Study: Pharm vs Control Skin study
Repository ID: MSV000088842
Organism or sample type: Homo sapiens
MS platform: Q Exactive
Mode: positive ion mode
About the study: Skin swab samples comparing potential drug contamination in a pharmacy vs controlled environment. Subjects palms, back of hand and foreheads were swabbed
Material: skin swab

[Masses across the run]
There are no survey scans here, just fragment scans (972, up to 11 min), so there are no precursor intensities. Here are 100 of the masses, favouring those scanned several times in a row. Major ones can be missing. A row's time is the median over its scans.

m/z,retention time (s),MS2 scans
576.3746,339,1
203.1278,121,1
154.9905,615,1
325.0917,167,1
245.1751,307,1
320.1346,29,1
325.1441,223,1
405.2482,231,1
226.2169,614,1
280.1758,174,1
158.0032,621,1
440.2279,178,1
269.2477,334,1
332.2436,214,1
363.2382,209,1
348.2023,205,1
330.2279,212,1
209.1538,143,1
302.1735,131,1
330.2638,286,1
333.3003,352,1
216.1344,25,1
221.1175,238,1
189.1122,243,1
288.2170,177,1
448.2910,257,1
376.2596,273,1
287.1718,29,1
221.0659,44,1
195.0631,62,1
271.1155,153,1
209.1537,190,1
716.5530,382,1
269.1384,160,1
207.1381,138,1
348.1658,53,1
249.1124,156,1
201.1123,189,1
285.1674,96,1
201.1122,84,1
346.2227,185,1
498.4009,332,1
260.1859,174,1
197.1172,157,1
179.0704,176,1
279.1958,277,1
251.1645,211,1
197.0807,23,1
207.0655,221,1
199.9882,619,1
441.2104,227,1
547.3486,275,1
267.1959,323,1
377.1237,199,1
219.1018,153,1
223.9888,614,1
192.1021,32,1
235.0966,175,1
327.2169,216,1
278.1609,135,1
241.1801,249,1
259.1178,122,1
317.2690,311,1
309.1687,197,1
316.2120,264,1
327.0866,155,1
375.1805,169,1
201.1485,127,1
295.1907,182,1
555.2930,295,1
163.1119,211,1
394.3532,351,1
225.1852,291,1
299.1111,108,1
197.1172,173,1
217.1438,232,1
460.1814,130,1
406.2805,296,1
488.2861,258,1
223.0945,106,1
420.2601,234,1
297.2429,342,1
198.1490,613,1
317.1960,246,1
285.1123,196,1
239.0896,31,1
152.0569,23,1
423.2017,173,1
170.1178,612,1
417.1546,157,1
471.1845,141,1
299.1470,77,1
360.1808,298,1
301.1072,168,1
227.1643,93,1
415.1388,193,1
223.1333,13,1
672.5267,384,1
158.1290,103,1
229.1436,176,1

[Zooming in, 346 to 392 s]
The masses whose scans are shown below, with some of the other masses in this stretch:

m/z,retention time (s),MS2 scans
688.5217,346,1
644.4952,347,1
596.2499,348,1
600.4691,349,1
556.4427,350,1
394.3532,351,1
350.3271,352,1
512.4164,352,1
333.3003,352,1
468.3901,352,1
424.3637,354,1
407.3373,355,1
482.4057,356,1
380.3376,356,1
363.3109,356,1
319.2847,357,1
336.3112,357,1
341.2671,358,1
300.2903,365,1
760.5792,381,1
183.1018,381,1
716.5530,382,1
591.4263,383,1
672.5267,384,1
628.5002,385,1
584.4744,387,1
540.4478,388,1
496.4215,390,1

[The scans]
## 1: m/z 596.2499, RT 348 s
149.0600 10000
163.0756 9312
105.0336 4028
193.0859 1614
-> Ion C32H38NO10+, likely [M+NH4]+ of C32H34O10; structure open.
Fragment ions:
- 105.0336 = C7H5O+
- 149.0600 = C9H9O2+
- 163.0756 = C10H11O2+
- 193.0859 = C11H13O3+

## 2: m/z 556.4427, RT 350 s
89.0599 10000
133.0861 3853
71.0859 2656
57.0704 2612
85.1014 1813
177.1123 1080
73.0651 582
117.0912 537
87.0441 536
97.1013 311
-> Likely Octaethylene glycol monododecyl ether, CCCCCCCCCCCCOCCOCCOCCOCCOCCOCCOCCOCCO or a close isomer (C28H58O9, [M+NH4]+). Class: Organooxygen compounds.
Fragment ions:
- 57.0704 = C4H9+
- 71.0859 = C5H11+
- 73.0651 = C4H9O+
- 85.1014 = C6H13+
- 87.0441 = C4H7O2+
- 89.0599 = C4H9O2+
- 117.0912 = C6H13O2+
- 133.0861 = C6H13O3+
- 177.1123 = C8H17O4+

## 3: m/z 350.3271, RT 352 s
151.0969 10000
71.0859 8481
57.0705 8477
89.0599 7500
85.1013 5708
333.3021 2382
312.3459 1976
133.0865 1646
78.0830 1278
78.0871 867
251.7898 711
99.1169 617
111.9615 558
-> Tentatively 2-[2-(2-tridecoxyethoxy)ethoxy]ethanol, CCCCCCCCCCCCCOCCOCCOCCO or a related isomer (C19H40O4, [M+NH4]+). Class: Organooxygen compounds.
Fragment ions:
- 57.0705 = C4H9+
- 71.0859 = C5H11+
- 85.1013 = C6H13+
- 99.1169 = C7H15+
- 151.0969 = C6H15O4+

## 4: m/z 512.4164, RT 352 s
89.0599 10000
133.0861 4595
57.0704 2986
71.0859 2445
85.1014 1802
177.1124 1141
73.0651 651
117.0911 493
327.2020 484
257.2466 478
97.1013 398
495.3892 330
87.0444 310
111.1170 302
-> Tentatively Dodecylheptaglycol, CCCCCCCCCCCCOCCOCCOCCOCCOCCOCCOCCO or a related isomer (C26H54O8, [M+NH4]+). Class: Organooxygen compounds.
Fragment ions:
- 57.0704 = C4H9+
- 71.0859 = C5H11+
- 73.0651 = C4H9O+
- 85.1014 = C6H13+
- 89.0599 = C4H9O2+
- 117.0911 = C6H13O2+
- 133.0861 = C6H13O3+
- 177.1124 = C8H17O4+
- 327.2020 = C14H31O8+

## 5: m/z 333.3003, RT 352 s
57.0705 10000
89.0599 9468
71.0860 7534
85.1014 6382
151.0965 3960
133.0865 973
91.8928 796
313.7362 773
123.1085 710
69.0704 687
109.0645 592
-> Appears at about the same time as scan 3, and together they fit one molecule, C19H40O4, as [M+NH4]+ there and [M+H]+ here. Tentatively 2-[2-(2-tridecoxyethoxy)ethoxy]ethanol, CCCCCCCCCCCCCOCCOCCOCCO or a related isomer (C19H40O4, [M+H]+). Class: Organooxygen compounds.
Fragment ions:
- 57.0705 = C4H9+
- 69.0704 = C5H9+
- 71.0860 = C5H11+
- 85.1014 = C6H13+
- 109.0645 = C7H9O+
- 151.0965 = C6H15O4+

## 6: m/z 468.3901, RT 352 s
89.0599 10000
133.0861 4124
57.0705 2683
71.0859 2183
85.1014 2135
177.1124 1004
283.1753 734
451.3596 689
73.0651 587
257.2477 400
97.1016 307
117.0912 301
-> Tentatively Hexaethylene glycol monododecyl ether, CCCCCCCCCCCCOCCOCCOCCOCCOCCOCCO or a related isomer (C24H50O7, [M+NH4]+). Class: Organooxygen compounds.
Fragment ions:
- 57.0705 = C4H9+
- 71.0859 = C5H11+
- 73.0651 = C4H9O+
- 85.1014 = C6H13+
- 257.2477 = C16H33O2+
- 283.1753 = C12H27O7+

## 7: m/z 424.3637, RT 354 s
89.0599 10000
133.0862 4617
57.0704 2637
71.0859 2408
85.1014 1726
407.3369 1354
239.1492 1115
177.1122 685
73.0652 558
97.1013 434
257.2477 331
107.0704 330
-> Tentatively Laureth-5, CCCCCCCCCCCCOCCOCCOCCOCCOCCO or a related isomer (C22H46O6, [M+NH4]+). Class: Organooxygen compounds.
Fragment ions:
- 57.0704 = C4H9+
- 71.0859 = C5H11+
- 73.0652 = C4H9O+
- 85.1014 = C6H13+
- 97.1013 = C7H13+
- 239.1492 = C10H23O6+
- 407.3369 = C22H47O6+ (loss of NH3)

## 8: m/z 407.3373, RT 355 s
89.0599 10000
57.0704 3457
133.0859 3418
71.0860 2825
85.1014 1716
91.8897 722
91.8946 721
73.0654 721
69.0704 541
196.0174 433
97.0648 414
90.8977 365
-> Comes out with scan 7, and together they fit one molecule, C22H46O6, as [M+NH4]+ there and [M+H]+ here. Tentative: Laureth-5 (C22H46O6, [M+H]+), CCCCCCCCCCCCOCCOCCOCCOCCOCCO, or a close isomer. Chain, branch and double-bond positions are not determined. Class: Organic oxygen compounds > Organooxygen compounds.
Fragment ions:
- 57.0704 = C4H9+
- 69.0704 = C5H9+
- 71.0860 = C5H11+
- 73.0654 = C4H9O+
- 85.1014 = C6H13+

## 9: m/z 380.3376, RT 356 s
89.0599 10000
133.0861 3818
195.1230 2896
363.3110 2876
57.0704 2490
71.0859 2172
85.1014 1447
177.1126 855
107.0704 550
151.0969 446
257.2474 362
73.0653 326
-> Likely 3,6,9,12-Tetraoxatetracosan-1-ol, CCCCCCCCCCCCOCCOCCOCCOCCO or a close isomer (C20H42O5, [M+NH4]+). Class: Organooxygen compounds.
Fragment ions:
- 57.0704 = C4H9+
- 71.0859 = C5H11+
- 85.1014 = C6H13+
- 107.0704 = C4H11O3+
- 151.0969 = C6H15O4+
- 195.1230 = C8H19O5+
- 363.3110 = C20H43O5+ (loss of NH3)

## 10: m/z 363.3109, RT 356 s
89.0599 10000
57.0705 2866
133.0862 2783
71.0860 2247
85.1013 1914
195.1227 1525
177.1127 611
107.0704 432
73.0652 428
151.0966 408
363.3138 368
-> Elutes with scan 9, and together they fit one molecule, C20H42O5, as [M+NH4]+ there and [M+H]+ here. [M+H]+ of 3,6,9,12-Tetraoxatetracosan-1-ol (C20H42O5); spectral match. C(COCCO)OCCOCCOCCCCCCCCCCCC Branching and double-bond position are not determined by this spectrum.
Fragment ions:
- 57.0705 = C4H9+
- 71.0860 = C5H11+
- 73.0652 = C4H9O+
- 85.1013 = C6H13+
- 107.0704 = C4H11O3+
- 151.0966 = C6H15O4+
- 195.1227 = C8H19O5+
- 363.3138 = precursor

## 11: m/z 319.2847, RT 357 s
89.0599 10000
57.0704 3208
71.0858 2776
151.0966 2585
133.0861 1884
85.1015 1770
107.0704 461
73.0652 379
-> Triethylene Glycol Monododecyl Ether, C18H38O4, [M+H]+, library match (level 2). SMILES CCCCCCCCCCCCOCCOCCOCCO Chain, branch and double-bond positions are not determined.
Fragment ions:
- 57.0704 = C4H9+
- 71.0858 = C5H11+
- 73.0652 = C4H9O+
- 85.1015 = C6H13+
- 107.0704 = C4H11O3+
- 151.0966 = C6H15O4+

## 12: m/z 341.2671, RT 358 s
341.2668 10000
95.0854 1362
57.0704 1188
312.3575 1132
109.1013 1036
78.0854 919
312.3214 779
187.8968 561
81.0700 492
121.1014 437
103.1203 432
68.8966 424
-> Elutes with scan 11, and together they fit one molecule, C18H38O4, as [M+H]+ there and [M+Na]+ here. Likely Triethylene Glycol Monododecyl Ether, CCCCCCCCCCCCOCCOCCOCCO or a close isomer (C18H38O4, [M+Na]+). Class: Organooxygen compounds. This ion alone may not settle the call.
Fragment ions:
- 57.0704 = C4H9+
- 81.0700 = C6H9+
- 95.0854 = C7H11+
- 109.1013 = C8H13+
- 121.1014 = C9H13+
- 341.2668 = precursor

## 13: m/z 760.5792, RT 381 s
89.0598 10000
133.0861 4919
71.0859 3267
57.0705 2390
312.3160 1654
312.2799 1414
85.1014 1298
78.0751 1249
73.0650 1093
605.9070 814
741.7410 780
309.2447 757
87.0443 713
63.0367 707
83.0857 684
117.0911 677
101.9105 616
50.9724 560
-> Ion C38H82NO13+, likely [M+NH4]+ of C38H78O13; structure open. Class: Organooxygen compounds.
Possible structures for C38H78O13 [M+NH4]+ (probability):
- CCCCCCCCCCCCCCOCCOCCOCCOCCOCCOCCOCCOCCOCCOCCOCCOCCO (52%)
- other (48%)
Fragment ions:
- 57.0705 = C4H9+
- 71.0859 = C5H11+
- 73.0650 = C4H9O+
- 83.0857 = C6H11+
- 85.1014 = C6H13+
- 87.0443 = C4H7O2+
- 89.0598 = C4H9O2+
- 117.0911 = C6H13O2+
- 133.0861 = C6H13O3+

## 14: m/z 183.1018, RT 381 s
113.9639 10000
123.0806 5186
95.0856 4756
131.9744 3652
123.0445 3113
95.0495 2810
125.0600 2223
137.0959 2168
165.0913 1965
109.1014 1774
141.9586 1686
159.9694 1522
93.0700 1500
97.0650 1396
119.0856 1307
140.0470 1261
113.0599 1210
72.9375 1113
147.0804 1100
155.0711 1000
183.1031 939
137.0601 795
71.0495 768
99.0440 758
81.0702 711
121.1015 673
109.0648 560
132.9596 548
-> Ion C10H15O3+, likely [M+H]+ of C10H14O3; structure open.
Fragment ions:
- 71.0495 = C4H7O+
- 81.0702 = C6H9+
- 93.0700 = C7H9+ (loss of C3H6O3)
- 95.0495 = C6H7O+ (loss of C4H8O2)
- 95.0856 = C7H11+ (loss of C3H4O3)
- 97.0650 = C6H9O+ (loss of C4H6O2)
- 99.0440 = C5H7O2+ (loss of C5H8O)
- 109.0648 = C7H9O+ (loss of C3H6O2)
- 109.1014 = C8H13+ (loss of C2H2O3)
- 113.0599 = C6H9O2+ (loss of C4H6O)
- 119.0856 = C9H11+ (loss of CH2O2 + H2O)
- 121.1015 = C9H13+ (loss of CH2O3)
- 123.0445 = C7H7O2+ (loss of C3H8O)
- 125.0600 = C7H9O2+ (loss of C3H6O)
- 137.0601 = C8H9O2+ (loss of C2H6O)
- 137.0959 = C9H13O+ (loss of CH2O2)
- 140.0470 = C7H8O3+•
- 147.0804 = C10H11O+ (loss of 2 H2O)
- 155.0711 = C8H11O3+ (loss of C2H4)
- 165.0913 = C10H13O2+ (loss of H2O)
- 183.1031 = precursor

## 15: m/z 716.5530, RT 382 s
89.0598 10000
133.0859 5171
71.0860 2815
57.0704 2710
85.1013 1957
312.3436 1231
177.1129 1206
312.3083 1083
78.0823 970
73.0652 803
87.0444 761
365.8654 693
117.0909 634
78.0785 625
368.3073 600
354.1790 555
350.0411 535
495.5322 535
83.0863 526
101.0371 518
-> Tentatively CCCCCCCCCCCCCCOCCOCCOCCOCCOCCOCCOCCOCCOCCOCCOCCO or a related isomer (C36H74O12, [M+NH4]+). Class: Organooxygen compounds.
Fragment ions:
- 57.0704 = C4H9+
- 71.0860 = C5H11+
- 73.0652 = C4H9O+
- 83.0863 = C6H11+
- 85.1013 = C6H13+
- 87.0444 = C4H7O2+
- 89.0598 = C4H9O2+
- 117.0909 = C6H13O2+
- 133.0859 = C6H13O3+
- 177.1129 = C8H17O4+

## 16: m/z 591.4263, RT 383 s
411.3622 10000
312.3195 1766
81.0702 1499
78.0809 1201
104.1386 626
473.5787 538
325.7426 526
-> Ion formula probably C35H59O7+.
Possible structures for C35H58O7 [M+H]+ (probability):
- CCC(CCC(C)C1CCC2C3C(=O)C=C4CC(OC5OC(CO)C(O)C(O)C5O)CCC4(C)C3CCC12C)C(C)C (11%)
- other (89%)
Fragment ions:
- 81.0702 = C6H9+
- 411.3622 = C29H47O+

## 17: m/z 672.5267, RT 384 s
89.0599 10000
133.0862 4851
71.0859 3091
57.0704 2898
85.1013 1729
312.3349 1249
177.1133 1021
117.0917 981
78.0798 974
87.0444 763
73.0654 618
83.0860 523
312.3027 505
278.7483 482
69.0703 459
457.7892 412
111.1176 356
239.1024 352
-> Tentatively CCCCCCCCCCCCCCOCCOCCOCCOCCOCCOCCOCCOCCOCCOCCO or a related isomer (C34H70O11, [M+NH4]+). Class: Organooxygen compounds.
Fragment ions:
- 57.0704 = C4H9+
- 69.0703 = C5H9+
- 71.0859 = C5H11+
- 73.0654 = C4H9O+
- 83.0860 = C6H11+
- 85.1013 = C6H13+
- 87.0444 = C4H7O2+
- 89.0599 = C4H9O2+
- 117.0917 = C6H13O2+
- 133.0862 = C6H13O3+
- 177.1133 = C8H17O4+

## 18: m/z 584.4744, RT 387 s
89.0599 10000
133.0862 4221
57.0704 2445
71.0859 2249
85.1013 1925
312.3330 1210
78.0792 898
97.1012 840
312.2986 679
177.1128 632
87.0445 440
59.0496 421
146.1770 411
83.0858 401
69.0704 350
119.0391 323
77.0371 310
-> Tentatively CCCCCCCCCCCCCCOCCOCCOCCOCCOCCOCCOCCOCCO or a related isomer (C30H62O9, [M+NH4]+). Class: Organooxygen compounds.
Fragment ions:
- 57.0704 = C4H9+
- 59.0496 = C3H7O+
- 71.0859 = C5H11+
- 83.0858 = C6H11+
- 85.1013 = C6H13+
- 87.0445 = C4H7O2+
- 89.0599 = C4H9O2+
- 97.1012 = C7H13+
- 133.0862 = C6H13O3+
- 177.1128 = C8H17O4+

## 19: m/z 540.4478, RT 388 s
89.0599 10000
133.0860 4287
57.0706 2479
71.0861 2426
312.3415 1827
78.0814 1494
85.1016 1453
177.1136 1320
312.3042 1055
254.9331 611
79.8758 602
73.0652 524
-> Tentatively CCCCCCCCCCCCCCOCCOCCOCCOCCOCCOCCOCCO or a related isomer (C28H58O8, [M+NH4]+). Class: Organooxygen compounds.
Possible structures for C28H58O8 [M+NH4]+ (probability):
- CCCCCCCCCCCCCCOCCOCCOCCOCCOCCOCCOCCO (40%)
- other (60%)
Fragment ions:
- 57.0706 = C4H9+
- 71.0861 = C5H11+
- 73.0652 = C4H9O+
- 85.1016 = C6H13+

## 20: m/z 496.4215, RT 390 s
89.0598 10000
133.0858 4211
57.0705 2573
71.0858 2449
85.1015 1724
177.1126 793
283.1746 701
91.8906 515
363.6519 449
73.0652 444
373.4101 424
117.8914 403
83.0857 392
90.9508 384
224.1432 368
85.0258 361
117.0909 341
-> Tentatively 3,6,9,12,15,18-Hexaoxadotriacontan-1-ol, CCCCCCCCCCCCCCOCCOCCOCCOCCOCCOCCO or a related isomer (C26H54O7, [M+NH4]+). Class: Organooxygen compounds.
Fragment ions:
- 57.0705 = C4H9+
- 71.0858 = C5H11+
- 73.0652 = C4H9O+
- 85.1015 = C6H13+
- 283.1746 = C12H27O7+

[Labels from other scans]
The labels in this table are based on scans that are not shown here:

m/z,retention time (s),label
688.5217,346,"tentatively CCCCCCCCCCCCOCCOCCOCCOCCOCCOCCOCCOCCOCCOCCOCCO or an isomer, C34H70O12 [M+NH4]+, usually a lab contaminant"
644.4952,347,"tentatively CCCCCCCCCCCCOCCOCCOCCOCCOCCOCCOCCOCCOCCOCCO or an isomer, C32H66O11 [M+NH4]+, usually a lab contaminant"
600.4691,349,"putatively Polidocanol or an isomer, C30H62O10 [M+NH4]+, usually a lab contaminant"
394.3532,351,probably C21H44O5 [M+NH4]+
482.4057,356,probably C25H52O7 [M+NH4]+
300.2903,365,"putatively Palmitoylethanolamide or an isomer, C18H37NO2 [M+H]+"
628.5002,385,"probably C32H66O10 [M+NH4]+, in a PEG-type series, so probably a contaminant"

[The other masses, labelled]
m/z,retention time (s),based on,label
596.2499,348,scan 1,probably C32H34O10 [M+NH4]+
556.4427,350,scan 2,"likely Octaethylene glycol monododecyl ether or an isomer, C28H58O9 [M+NH4]+, usually a lab contaminant"
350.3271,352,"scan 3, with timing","probably [M+NH4]+ of the molecule that gives 333.3003 (tentatively 2-[2-(2-tridecoxyethoxy)ethoxy]ethanol or an isomer), usually a lab contaminant"
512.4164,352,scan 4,"tentatively Dodecylheptaglycol or an isomer, C26H54O8 [M+NH4]+, usually a lab contaminant"
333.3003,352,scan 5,"tentatively 2-[2-(2-tridecoxyethoxy)ethoxy]ethanol or an isomer, C19H40O4 [M+H]+, usually a lab contaminant"
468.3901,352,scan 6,"tentatively Hexaethylene glycol monododecyl ether or an isomer, C24H50O7 [M+NH4]+, usually a lab contaminant"
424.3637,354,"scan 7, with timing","probably [M+NH4]+ of the molecule that gives 407.3373 (tentatively Laureth-5 or an isomer), usually a lab contaminant"
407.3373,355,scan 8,"tentatively Laureth-5 or an isomer, C22H46O6 [M+H]+, usually a lab contaminant"
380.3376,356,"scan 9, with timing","probably [M+NH4]+ of the molecule that gives 363.3109 (putatively 3,6,9,12-Tetraoxatetracosan-1-ol or an isomer), usually a lab contaminant"
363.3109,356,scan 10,"putatively 3,6,9,12-Tetraoxatetracosan-1-ol or an isomer, C20H42O5 [M+H]+, usually a lab contaminant"
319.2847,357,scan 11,"putatively Triethylene Glycol Monododecyl Ether or an isomer, C18H38O4 [M+H]+, usually a lab contaminant"
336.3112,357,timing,"probably [M+NH4]+ of the molecule that gives 319.2847 (putatively Triethylene Glycol Monododecyl Ether or an isomer), usually a lab contaminant"
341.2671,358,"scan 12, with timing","probably [M+Na]+ of the molecule that gives 319.2847 (putatively Triethylene Glycol Monododecyl Ether or an isomer), usually a lab contaminant"
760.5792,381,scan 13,"probably C38H78O13 [M+NH4]+, in a PEG-type series, so probably a contaminant"
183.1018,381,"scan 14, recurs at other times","probably C10H14O3 [M+H]+ (perhaps background, or a peak's tail)"
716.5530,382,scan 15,"tentatively CCCCCCCCCCCCCCOCCOCCOCCOCCOCCOCCOCCOCCOCCOCCOCCO or an isomer, C36H74O12 [M+NH4]+, usually a lab contaminant"
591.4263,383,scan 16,tentatively C35H59O7+
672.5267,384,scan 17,"tentatively CCCCCCCCCCCCCCOCCOCCOCCOCCOCCOCCOCCOCCOCCOCCO or an isomer, C34H70O11 [M+NH4]+, usually a lab contaminant"
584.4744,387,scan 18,"tentatively CCCCCCCCCCCCCCOCCOCCOCCOCCOCCOCCOCCOCCO or an isomer, C30H62O9 [M+NH4]+, usually a lab contaminant"
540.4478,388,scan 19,"tentatively CCCCCCCCCCCCCCOCCOCCOCCOCCOCCOCCOCCO or an isomer, C28H58O8 [M+NH4]+, usually a lab contaminant"
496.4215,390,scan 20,"tentatively 3,6,9,12,15,18-Hexaoxadotriacontan-1-ol or an isomer, C26H54O7 [M+NH4]+, usually a lab contaminant"

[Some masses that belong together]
- At 352 s, 2 masses probably come from one molecule, tentatively 2-[2-(2-tridecoxyethoxy)ethoxy]ethanol or an isomer (C19H40O4), usually a lab contaminant: 333.3003 [M+H]+ and 350.3271 [M+NH4]+.
- At 355 s, 2 masses probably come from one molecule, tentatively Laureth-5 or an isomer (C22H46O6), usually a lab contaminant: 407.3373 [M+H]+ and 424.3637 [M+NH4]+.
- At 356 s, 2 masses probably come from one molecule, putatively 3,6,9,12-Tetraoxatetracosan-1-ol or an isomer (C20H42O5), usually a lab contaminant: 363.3109 [M+H]+ and 380.3376 [M+NH4]+.
- At 357 s, 3 masses probably come from one molecule, putatively Triethylene Glycol Monododecyl Ether or an isomer (C18H38O4), usually a lab contaminant: 319.2847 [M+H]+, 341.2671 [M+Na]+ and 336.3112 [M+NH4]+.